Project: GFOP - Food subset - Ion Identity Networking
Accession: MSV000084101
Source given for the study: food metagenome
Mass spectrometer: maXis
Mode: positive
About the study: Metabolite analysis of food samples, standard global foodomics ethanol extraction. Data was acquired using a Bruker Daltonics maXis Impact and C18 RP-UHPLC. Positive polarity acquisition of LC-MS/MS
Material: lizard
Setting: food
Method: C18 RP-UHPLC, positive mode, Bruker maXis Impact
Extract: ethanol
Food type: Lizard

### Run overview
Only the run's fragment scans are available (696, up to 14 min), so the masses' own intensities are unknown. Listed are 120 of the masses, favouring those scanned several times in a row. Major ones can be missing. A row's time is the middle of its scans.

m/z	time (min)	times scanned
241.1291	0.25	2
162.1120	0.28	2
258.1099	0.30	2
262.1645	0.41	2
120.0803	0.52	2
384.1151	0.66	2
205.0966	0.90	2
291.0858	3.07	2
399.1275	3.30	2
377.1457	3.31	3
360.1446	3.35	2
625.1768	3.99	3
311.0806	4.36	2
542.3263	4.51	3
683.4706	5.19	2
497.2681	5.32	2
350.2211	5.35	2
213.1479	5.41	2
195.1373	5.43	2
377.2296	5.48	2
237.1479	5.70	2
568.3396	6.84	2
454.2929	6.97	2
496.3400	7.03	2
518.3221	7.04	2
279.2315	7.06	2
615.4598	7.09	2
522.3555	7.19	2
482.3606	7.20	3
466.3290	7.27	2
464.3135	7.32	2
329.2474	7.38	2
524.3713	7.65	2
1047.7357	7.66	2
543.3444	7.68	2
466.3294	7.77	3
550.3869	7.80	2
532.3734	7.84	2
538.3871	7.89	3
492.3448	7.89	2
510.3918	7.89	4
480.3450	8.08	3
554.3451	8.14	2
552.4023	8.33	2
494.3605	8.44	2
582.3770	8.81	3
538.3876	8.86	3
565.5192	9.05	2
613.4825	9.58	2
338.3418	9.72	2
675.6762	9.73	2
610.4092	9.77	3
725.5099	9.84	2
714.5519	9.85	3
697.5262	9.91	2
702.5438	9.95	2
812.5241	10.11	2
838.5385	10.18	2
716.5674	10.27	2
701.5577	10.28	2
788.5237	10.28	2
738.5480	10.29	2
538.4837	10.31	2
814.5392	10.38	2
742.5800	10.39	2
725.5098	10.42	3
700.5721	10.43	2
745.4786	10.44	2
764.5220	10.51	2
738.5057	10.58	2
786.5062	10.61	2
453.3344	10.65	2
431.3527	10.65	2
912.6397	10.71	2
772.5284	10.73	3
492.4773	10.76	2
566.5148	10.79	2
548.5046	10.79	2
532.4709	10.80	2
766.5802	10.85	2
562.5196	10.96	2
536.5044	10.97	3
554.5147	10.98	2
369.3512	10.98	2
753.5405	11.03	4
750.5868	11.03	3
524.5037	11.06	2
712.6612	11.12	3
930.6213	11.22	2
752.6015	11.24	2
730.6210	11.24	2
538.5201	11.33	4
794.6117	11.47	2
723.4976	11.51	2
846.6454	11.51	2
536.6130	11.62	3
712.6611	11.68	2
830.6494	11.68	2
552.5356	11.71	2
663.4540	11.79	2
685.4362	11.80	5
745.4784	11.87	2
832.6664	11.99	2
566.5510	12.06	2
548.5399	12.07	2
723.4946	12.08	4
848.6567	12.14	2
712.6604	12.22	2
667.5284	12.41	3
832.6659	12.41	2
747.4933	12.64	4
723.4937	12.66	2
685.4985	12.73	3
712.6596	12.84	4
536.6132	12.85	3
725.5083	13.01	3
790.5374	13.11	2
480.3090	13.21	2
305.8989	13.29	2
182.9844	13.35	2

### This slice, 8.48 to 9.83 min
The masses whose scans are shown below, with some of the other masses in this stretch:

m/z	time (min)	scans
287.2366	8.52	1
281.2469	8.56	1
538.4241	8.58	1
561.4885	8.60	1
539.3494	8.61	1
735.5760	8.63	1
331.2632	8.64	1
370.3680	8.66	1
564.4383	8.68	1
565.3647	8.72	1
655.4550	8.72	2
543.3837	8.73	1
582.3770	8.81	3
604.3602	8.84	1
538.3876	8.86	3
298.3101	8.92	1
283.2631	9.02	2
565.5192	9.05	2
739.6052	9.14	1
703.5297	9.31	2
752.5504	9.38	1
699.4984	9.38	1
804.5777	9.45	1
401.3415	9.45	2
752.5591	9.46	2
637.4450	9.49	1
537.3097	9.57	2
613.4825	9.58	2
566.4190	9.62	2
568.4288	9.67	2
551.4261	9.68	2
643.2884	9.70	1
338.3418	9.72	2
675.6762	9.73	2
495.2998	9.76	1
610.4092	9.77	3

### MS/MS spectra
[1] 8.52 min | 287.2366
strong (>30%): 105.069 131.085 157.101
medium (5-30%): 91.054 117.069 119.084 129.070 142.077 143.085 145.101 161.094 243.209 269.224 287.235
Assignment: Composition C20H31O+; not identified further. Confidence 1.00.
Peak assignments: 91.054 C7H7+; 105.069 C8H9+; 117.069 C9H9+; 129.070 C10H9+; 131.085 C10H11+; 142.077 C11H10+•; 143.085 C11H11+; 145.101 C11H13+; 157.101 C12H13+; 287.235 precursor

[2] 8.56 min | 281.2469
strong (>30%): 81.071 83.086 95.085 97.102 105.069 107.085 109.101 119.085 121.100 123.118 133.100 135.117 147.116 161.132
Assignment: Composition C18H33O2+; not identified further. Confidence 1.00. Likely class: Fatty Acyls.
Peak assignments: 83.086 C6H11+; 95.085 C7H11+; 105.069 C8H9+; 107.085 C8H11+; 109.101 C8H13+; 119.085 C9H11+; 121.100 C9H13+; 133.100 C10H13+; 135.117 C10H15+; 147.116 C11H15+

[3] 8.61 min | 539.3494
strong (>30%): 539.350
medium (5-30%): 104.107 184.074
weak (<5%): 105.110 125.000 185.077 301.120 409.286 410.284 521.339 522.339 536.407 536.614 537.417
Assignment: Mass differences fit H2O to 521.339. By mass alone: 104.107 C5H14NO+. Commonly read as 104.107 (choline), though other structures fit.

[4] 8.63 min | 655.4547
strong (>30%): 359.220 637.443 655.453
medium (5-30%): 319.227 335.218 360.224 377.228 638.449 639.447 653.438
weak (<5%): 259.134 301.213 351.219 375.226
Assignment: Mass differences fit H2O to 637.443.

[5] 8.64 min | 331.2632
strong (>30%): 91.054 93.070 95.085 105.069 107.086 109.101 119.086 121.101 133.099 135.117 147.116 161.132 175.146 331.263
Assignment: Composition C22H35O2+; not identified further. Confidence 1.00.
Peak assignments: 91.054 C7H7+; 93.070 C7H9+; 95.085 C7H11+; 105.069 C8H9+; 107.086 C8H11+; 109.101 C8H13+; 119.086 C9H11+; 121.101 C9H13+; 135.117 C10H15+; 147.116 C11H15+; 161.132 C12H17+; 331.263 precursor

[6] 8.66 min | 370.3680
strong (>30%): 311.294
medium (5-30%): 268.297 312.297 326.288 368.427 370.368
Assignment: Composition C23H48NO2+; not identified further. Confidence 0.99.
Peak assignments: 311.294 C20H39O2+ (C3H9N lost); 370.368 precursor

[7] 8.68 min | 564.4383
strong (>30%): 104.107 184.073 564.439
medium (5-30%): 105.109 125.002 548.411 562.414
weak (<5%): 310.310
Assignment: Tentatively the lipid LPC O-22:1 (C30H62NO6P, [M+H]+). Confidence 0.93.
Peak assignments: 104.107 C5H14NO+; 184.073 C5H15NO4P+; 310.310 C20H40NO+; 564.439 precursor

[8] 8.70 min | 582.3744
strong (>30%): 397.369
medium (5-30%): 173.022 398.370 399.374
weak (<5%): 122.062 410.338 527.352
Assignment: Ion formula probably C28H57NO9P+. This scan alone may not settle the call.

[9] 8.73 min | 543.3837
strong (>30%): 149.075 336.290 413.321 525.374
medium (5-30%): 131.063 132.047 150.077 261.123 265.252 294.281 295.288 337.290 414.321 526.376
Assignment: Ion C29H55N2O5S+, likely [M+H]+ of C29H54N2O5S; structure open. Confidence 0.91. Likely class: Fatty Acyls.
Chance of each structure for C29H54N2O5S [M+H]+: CCCCCCCCC=CCCCCCCCC(=O)SCCNC(=O)CCNC(=O)C(O)C(C)(C)CO (in silico) 17%; not listed 83%
Peak assignments: 131.063 C5H11N2S+; 132.047 C5H10NOS+; 149.075 C5H13N2OS+; 261.123 C14H17N2O3+; 265.252 C18H33O+; 337.290 C22H41S+; 413.321 C28H45S+; 414.321 C23H44NO5+

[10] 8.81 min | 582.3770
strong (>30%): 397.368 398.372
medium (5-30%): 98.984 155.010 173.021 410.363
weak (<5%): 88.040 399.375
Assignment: Tentatively the lipid LPS 22:0 (C28H56NO9P, [M+H]+). Confidence 0.69.
Peak assignments: 88.040 C3H6NO2+; 98.984 H4O4P+; 155.010 C3H8O5P+; 173.021 C3H10O6P+; 397.368 C25H49O3+; 410.363 C25H48NO3+

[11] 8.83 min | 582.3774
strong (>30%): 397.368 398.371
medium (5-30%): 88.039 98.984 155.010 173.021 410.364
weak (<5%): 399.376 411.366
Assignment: Composition C28H57NO9P+; not identified further.

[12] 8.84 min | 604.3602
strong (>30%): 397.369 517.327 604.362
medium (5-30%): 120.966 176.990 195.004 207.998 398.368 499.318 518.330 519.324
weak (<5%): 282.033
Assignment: Appears at about the same time as scan 10, and together they fit one molecule, C28H56NO9P, as [M+H]+ there and [M+Na]+ here. Likely the lipid LPS 22:0 (C28H56NO9P, [M+Na]+). Confidence 0.84.
Peak assignments: 207.998 C3H8NNaO6P+; 499.318 C27H48O6P+; 604.362 precursor

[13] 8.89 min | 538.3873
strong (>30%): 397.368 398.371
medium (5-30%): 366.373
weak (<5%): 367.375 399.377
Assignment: Level 3: LPE 22:0 | C27H56NO7P | [M+H]+.
Peak assignments: 366.373 C24H48NO+; 397.368 C25H49O3+

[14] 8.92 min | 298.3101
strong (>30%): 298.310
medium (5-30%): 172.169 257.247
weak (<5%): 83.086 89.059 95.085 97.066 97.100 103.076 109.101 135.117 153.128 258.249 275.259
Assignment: Ion formula probably C19H40NO+.

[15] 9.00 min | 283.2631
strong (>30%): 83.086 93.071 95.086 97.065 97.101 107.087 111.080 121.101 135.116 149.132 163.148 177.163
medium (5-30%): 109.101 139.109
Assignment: Ion C18H35O2+, likely [M+H]+ of C18H34O2; structure open. Confidence 0.86. Likely class: Fatty Acyls.
Peak assignments: 83.086 C6H11+; 95.086 C7H11+; 97.065 C6H9O+; 97.101 C7H13+; 109.101 C8H13+; 111.080 C7H11O+; 121.101 C9H13+; 135.116 C10H15+; 149.132 C11H17+

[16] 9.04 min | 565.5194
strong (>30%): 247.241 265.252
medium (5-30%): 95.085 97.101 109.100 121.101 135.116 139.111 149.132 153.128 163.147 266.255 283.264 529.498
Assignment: Appears at about the same time as scan 15, and the two masses fit one molecule, C18H34O2, as [M+H]+ there and [2M+H]+ here. That would make the ion C36H69O4+.
Peak assignments: 95.085 C7H11+; 97.101 C7H13+; 109.100 C8H13+; 121.101 C9H13+; 135.116 C10H15+; 139.111 C9H15O+; 149.132 C11H17+; 153.128 C10H17O+; 163.147 C12H19+; 247.241 C18H31+; 265.252 C18H33O+; 529.498 C36H65O2+ (2 H2O lost)

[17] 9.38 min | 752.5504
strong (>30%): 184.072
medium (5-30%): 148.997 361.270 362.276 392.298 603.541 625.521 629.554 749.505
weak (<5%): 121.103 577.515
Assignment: Ion formula probably C43H77NO7P+. The selected precursor is its M+2 isotope peak. Confidence 0.50.

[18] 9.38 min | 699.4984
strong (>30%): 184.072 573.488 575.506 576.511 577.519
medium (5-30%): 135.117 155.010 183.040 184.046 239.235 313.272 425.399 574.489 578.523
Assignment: Unassigned.

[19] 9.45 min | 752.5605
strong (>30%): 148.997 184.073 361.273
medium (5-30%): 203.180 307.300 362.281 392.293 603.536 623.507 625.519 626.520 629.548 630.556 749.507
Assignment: Ion formula probably C43H79NO7P+. Confidence 0.56. Likely class: Glycerophospholipids.
Peak assignments: 184.073 C5H15NO4P+; 203.180 C15H23+; 361.273 C23H37O3+; 362.281 C19H41NO3P+; 625.519 C41H69O4+; 629.548 C41H73O4+

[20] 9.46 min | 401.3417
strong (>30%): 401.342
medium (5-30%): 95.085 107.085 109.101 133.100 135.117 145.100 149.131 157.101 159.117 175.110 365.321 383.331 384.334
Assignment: Ion C27H45O2+, likely [M+H]+ of C27H44O2; structure open. Confidence 0.84. Likely class: Steroids and steroid derivatives.
Peak assignments: 95.085 C7H11+; 107.085 C8H11+; 109.101 C8H13+; 133.100 C10H13+; 135.117 C10H15+; 145.100 C11H13+; 149.131 C11H17+; 157.101 C12H13+; 159.117 C12H15+; 365.321 C27H41+ (2 H2O lost); 383.331 C27H43O+ (H2O lost); 401.342 precursor

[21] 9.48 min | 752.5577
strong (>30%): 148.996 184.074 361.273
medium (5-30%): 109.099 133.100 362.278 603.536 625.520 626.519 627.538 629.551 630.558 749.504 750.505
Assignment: Ion formula probably C43H79NO7P+.

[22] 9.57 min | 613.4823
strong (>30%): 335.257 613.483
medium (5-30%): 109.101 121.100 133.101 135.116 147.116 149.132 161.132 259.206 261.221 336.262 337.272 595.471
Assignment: Ion C39H65O5+, likely [M+H]+ of C39H64O5; structure open. Confidence 0.95. Likely class: Glycerolipids.
Peak assignments: 109.101 C8H13+; 133.101 C10H13+; 135.116 C10H15+; 147.116 C11H15+; 149.132 C11H17+; 161.132 C12H17+; 261.221 C18H29O+; 335.257 C21H35O3+; 337.272 C21H37O3+; 595.471 C39H63O4+ (H2O lost); 613.483 precursor

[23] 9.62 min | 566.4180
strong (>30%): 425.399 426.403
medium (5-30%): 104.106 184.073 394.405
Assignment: Level 4: C29H61NO7P+.
Peak assignments: 104.106 C5H14NO+; 184.073 C5H15NO4P+; 425.399 C27H53O3+

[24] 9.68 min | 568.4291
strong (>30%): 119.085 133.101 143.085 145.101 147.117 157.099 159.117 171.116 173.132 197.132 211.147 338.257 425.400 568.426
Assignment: By mass alone: 173.132 C13H17+, 171.116 C13H15+, 159.117 C12H15+, 147.117 C11H15+, 145.101 C11H13+, 143.085 C11H11+, 133.101 C10H13+, 119.085 C9H11+.

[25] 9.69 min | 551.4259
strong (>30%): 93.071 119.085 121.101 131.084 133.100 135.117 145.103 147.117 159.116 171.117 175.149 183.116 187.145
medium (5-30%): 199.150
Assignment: Ion formula probably C40H55O+. Confidence 0.87. Likely class: Prenol lipids.
Peak assignments: 119.085 C9H11+; 121.101 C9H13+; 131.084 C10H11+; 133.100 C10H13+; 135.117 C10H15+; 147.117 C11H15+; 159.116 C12H15+; 175.149 C13H19+; 183.116 C14H15+

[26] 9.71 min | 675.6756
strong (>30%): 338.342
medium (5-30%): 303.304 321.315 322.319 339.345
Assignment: Composition C44H87N2O2+; not identified further. Confidence 0.99. Likely class: Fatty Acyls.
Peak assignments: 303.304 C22H39+; 321.315 C22H41O+; 338.342 C22H44NO+

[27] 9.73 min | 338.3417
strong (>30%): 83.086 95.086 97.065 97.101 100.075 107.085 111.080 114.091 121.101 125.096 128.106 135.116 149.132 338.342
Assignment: Composition C22H44NO+; not identified further. Confidence 1.00. Likely class: Fatty Acyls.
Peak assignments: 83.086 C6H11+; 95.086 C7H11+; 97.065 C6H9O+; 97.101 C7H13+; 100.075 C5H10NO+; 107.085 C8H11+; 111.080 C7H11O+; 114.091 C6H12NO+; 121.101 C9H13+; 125.096 C8H13O+; 128.106 C7H14NO+; 135.116 C10H15+; 149.132 C11H17+; 338.342 precursor

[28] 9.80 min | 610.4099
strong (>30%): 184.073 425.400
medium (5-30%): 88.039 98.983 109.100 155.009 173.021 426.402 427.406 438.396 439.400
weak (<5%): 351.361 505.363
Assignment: Composition C30H61NO9P+; not identified further.

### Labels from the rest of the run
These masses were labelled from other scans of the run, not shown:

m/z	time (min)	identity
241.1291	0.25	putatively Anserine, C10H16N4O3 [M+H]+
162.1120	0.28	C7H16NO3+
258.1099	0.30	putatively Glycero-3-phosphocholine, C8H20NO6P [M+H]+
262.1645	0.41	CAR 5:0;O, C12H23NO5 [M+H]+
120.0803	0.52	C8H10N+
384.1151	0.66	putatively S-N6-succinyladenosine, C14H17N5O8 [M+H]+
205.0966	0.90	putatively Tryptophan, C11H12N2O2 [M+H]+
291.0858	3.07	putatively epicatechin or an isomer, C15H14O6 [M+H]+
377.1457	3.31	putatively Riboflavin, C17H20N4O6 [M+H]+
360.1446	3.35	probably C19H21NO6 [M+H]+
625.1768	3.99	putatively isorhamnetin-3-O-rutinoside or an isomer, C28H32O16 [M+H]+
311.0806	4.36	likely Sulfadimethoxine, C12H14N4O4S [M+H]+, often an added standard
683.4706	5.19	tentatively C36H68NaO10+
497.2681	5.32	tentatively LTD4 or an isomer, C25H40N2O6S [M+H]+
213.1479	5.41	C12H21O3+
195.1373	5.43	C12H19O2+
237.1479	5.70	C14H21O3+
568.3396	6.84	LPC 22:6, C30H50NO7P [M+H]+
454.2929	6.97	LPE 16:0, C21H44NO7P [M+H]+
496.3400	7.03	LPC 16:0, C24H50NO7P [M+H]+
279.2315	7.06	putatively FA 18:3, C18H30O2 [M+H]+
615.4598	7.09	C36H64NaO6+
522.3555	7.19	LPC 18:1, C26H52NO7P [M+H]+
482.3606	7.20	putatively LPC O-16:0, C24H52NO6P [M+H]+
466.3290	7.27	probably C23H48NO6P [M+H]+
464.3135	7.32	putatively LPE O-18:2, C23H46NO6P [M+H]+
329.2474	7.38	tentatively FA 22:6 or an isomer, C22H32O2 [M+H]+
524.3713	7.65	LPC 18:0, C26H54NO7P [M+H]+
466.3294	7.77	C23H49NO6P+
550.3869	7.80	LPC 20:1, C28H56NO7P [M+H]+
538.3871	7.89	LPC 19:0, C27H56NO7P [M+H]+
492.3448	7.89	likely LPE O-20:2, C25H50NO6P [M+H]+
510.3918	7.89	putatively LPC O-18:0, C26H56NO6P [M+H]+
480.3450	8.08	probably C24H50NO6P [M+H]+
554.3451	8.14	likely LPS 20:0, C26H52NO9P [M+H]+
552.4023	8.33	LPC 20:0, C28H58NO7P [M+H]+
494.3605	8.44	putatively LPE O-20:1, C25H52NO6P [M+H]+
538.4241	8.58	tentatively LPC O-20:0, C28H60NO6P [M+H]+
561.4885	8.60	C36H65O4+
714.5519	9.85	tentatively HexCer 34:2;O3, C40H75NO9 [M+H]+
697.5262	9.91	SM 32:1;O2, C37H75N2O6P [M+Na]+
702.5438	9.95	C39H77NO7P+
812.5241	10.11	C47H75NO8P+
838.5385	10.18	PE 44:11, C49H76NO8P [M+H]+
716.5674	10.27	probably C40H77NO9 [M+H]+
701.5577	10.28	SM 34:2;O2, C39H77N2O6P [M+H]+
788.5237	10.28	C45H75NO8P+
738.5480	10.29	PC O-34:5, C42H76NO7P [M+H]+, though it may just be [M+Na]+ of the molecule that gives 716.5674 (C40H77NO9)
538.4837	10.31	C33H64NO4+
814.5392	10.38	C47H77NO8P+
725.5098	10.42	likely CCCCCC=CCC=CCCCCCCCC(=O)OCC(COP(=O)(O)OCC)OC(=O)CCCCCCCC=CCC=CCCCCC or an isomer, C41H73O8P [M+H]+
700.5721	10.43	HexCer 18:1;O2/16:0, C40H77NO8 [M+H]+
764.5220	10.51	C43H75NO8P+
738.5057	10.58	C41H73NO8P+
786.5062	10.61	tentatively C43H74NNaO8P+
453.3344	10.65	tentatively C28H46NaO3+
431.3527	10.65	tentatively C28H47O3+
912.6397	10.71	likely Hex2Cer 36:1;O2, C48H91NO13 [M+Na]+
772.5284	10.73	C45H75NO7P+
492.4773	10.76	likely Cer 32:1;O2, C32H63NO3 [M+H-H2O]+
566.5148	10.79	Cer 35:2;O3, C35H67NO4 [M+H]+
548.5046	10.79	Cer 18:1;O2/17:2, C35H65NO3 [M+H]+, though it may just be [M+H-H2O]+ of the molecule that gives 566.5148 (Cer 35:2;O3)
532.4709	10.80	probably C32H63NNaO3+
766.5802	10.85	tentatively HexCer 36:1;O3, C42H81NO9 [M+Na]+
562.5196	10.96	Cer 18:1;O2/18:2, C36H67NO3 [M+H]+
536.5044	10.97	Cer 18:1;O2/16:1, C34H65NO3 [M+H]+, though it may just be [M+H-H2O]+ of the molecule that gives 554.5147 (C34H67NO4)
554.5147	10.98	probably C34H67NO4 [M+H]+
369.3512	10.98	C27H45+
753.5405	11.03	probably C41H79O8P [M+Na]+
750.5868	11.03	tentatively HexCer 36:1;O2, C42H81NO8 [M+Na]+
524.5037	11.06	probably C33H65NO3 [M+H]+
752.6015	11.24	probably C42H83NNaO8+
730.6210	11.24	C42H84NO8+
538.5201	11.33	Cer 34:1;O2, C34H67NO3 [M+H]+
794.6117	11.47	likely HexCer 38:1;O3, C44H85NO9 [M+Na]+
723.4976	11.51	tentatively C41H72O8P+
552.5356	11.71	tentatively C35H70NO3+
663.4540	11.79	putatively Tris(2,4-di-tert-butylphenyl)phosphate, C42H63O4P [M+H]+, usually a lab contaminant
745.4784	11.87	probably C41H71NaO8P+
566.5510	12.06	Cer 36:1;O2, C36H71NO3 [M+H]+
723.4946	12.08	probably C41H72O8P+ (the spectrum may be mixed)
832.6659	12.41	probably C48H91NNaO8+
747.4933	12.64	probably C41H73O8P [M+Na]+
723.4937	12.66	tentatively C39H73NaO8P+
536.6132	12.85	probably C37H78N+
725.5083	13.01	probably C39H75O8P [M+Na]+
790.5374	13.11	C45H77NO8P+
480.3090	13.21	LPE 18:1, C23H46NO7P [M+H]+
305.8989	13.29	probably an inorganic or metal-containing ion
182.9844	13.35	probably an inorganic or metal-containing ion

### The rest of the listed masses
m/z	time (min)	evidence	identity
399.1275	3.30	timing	probably [M+Na]+ of the molecule that gives 377.1457 (putatively Riboflavin)
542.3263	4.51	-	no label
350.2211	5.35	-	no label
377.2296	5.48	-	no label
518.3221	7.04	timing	probably [M+Na]+ of the molecule that gives 496.3400 (LPC 16:0)
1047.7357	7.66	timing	probably [2M+H]+ of the molecule that gives 524.3713 (LPC 18:0)
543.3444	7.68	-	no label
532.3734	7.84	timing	probably [M+Na]+ of the molecule that gives 510.3918 (putatively LPC O-18:0)
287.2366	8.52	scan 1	C20H31O+
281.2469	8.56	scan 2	C18H33O2+
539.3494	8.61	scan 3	no label
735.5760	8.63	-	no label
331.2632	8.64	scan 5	C22H35O2+
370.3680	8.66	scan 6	C23H48NO2+
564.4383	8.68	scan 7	tentatively LPC O-22:1, C30H62NO6P [M+H]+
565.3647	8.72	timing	probably [M+Na]+ of the molecule that gives 543.3837 (C29H54N2O5S)
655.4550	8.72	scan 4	no label
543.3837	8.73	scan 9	probably C29H54N2O5S [M+H]+
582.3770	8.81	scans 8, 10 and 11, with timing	probably [M+H]+ of the molecule that gives 604.3602 (likely LPS 22:0)
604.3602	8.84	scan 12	likely LPS 22:0, C28H56NO9P [M+Na]+
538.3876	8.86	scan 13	LPE 22:0, C27H56NO7P [M+H]+
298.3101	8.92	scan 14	tentatively C19H40NO+
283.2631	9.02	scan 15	probably C18H34O2 [M+H]+
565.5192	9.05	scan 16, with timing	probably [2M+H]+ of the molecule that gives 283.2631 (C18H34O2)
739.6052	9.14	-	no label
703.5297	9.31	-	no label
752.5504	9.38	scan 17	perhaps an isotope peak of C43H77NO7P+
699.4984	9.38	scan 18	no label
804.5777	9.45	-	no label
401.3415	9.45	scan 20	probably C27H44O2 [M+H]+
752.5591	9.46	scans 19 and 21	tentatively C43H79NO7P+
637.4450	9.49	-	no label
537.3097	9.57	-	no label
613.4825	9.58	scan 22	probably C39H64O5 [M+H]+
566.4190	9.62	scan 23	C29H61NO7P+
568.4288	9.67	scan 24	no label
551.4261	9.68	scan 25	tentatively C40H55O+
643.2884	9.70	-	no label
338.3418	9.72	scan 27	C22H44NO+
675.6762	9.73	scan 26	C44H87N2O2+
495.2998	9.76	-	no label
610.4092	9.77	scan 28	probably C30H61NO9P+
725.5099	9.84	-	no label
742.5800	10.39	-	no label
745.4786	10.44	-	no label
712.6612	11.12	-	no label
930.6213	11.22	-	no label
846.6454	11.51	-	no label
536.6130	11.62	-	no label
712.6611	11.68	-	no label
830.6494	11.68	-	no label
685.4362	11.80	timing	probably [M+Na]+ of the molecule that gives 663.4540 (putatively Tris(2,4-di-tert-butylphenyl)phosphate), usually a lab contaminant
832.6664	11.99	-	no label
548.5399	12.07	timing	probably [M+H-H2O]+ of the molecule that gives 566.5510 (Cer 36:1;O2)
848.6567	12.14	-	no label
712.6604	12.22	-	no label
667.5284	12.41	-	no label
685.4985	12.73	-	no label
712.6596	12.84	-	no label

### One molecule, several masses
- At 3.31 min, 2 masses probably come from one molecule, putatively Riboflavin (C17H20N4O6): 377.1457 [M+H]+ and 399.1275 [M+Na]+.
- At 7.03 min, 2 masses probably come from one molecule, LPC 16:0 (C24H50NO7P): 496.3400 [M+H]+ and 518.3221 [M+Na]+.
- At 7.65 min, 2 masses probably come from one molecule, LPC 18:0 (C26H54NO7P): 524.3713 [M+H]+ and 1047.7357 [2M+H]+.
- At 7.89 min, 2 masses probably come from one molecule, putatively LPC O-18:0 (C26H56NO6P): 510.3918 [M+H]+ and 532.3734 [M+Na]+.
- At 8.73 min, 2 masses probably come from one molecule, C29H54N2O5S: 543.3837 [M+H]+ and 565.3647 [M+Na]+.
- At 8.84 min, 2 masses probably come from one molecule, likely LPS 22:0 (C28H56NO9P): 604.3602 [M+Na]+ and 582.3770 [M+H]+.
- At 9.02 min, 2 masses probably come from one molecule, C18H34O2: 283.2631 [M+H]+ and 565.5192 [2M+H]+.
- At 11.79 min, 2 masses probably come from one molecule, putatively Tris(2,4-di-tert-butylphenyl)phosphate (C42H63O4P), usually a lab contaminant: 663.4540 [M+H]+ and 685.4362 [M+Na]+.
- At 12.06 min, 2 masses probably come from one molecule, Cer 36:1;O2 (C36H71NO3): 566.5510 [M+H]+ and 548.5399 [M+H-H2O]+.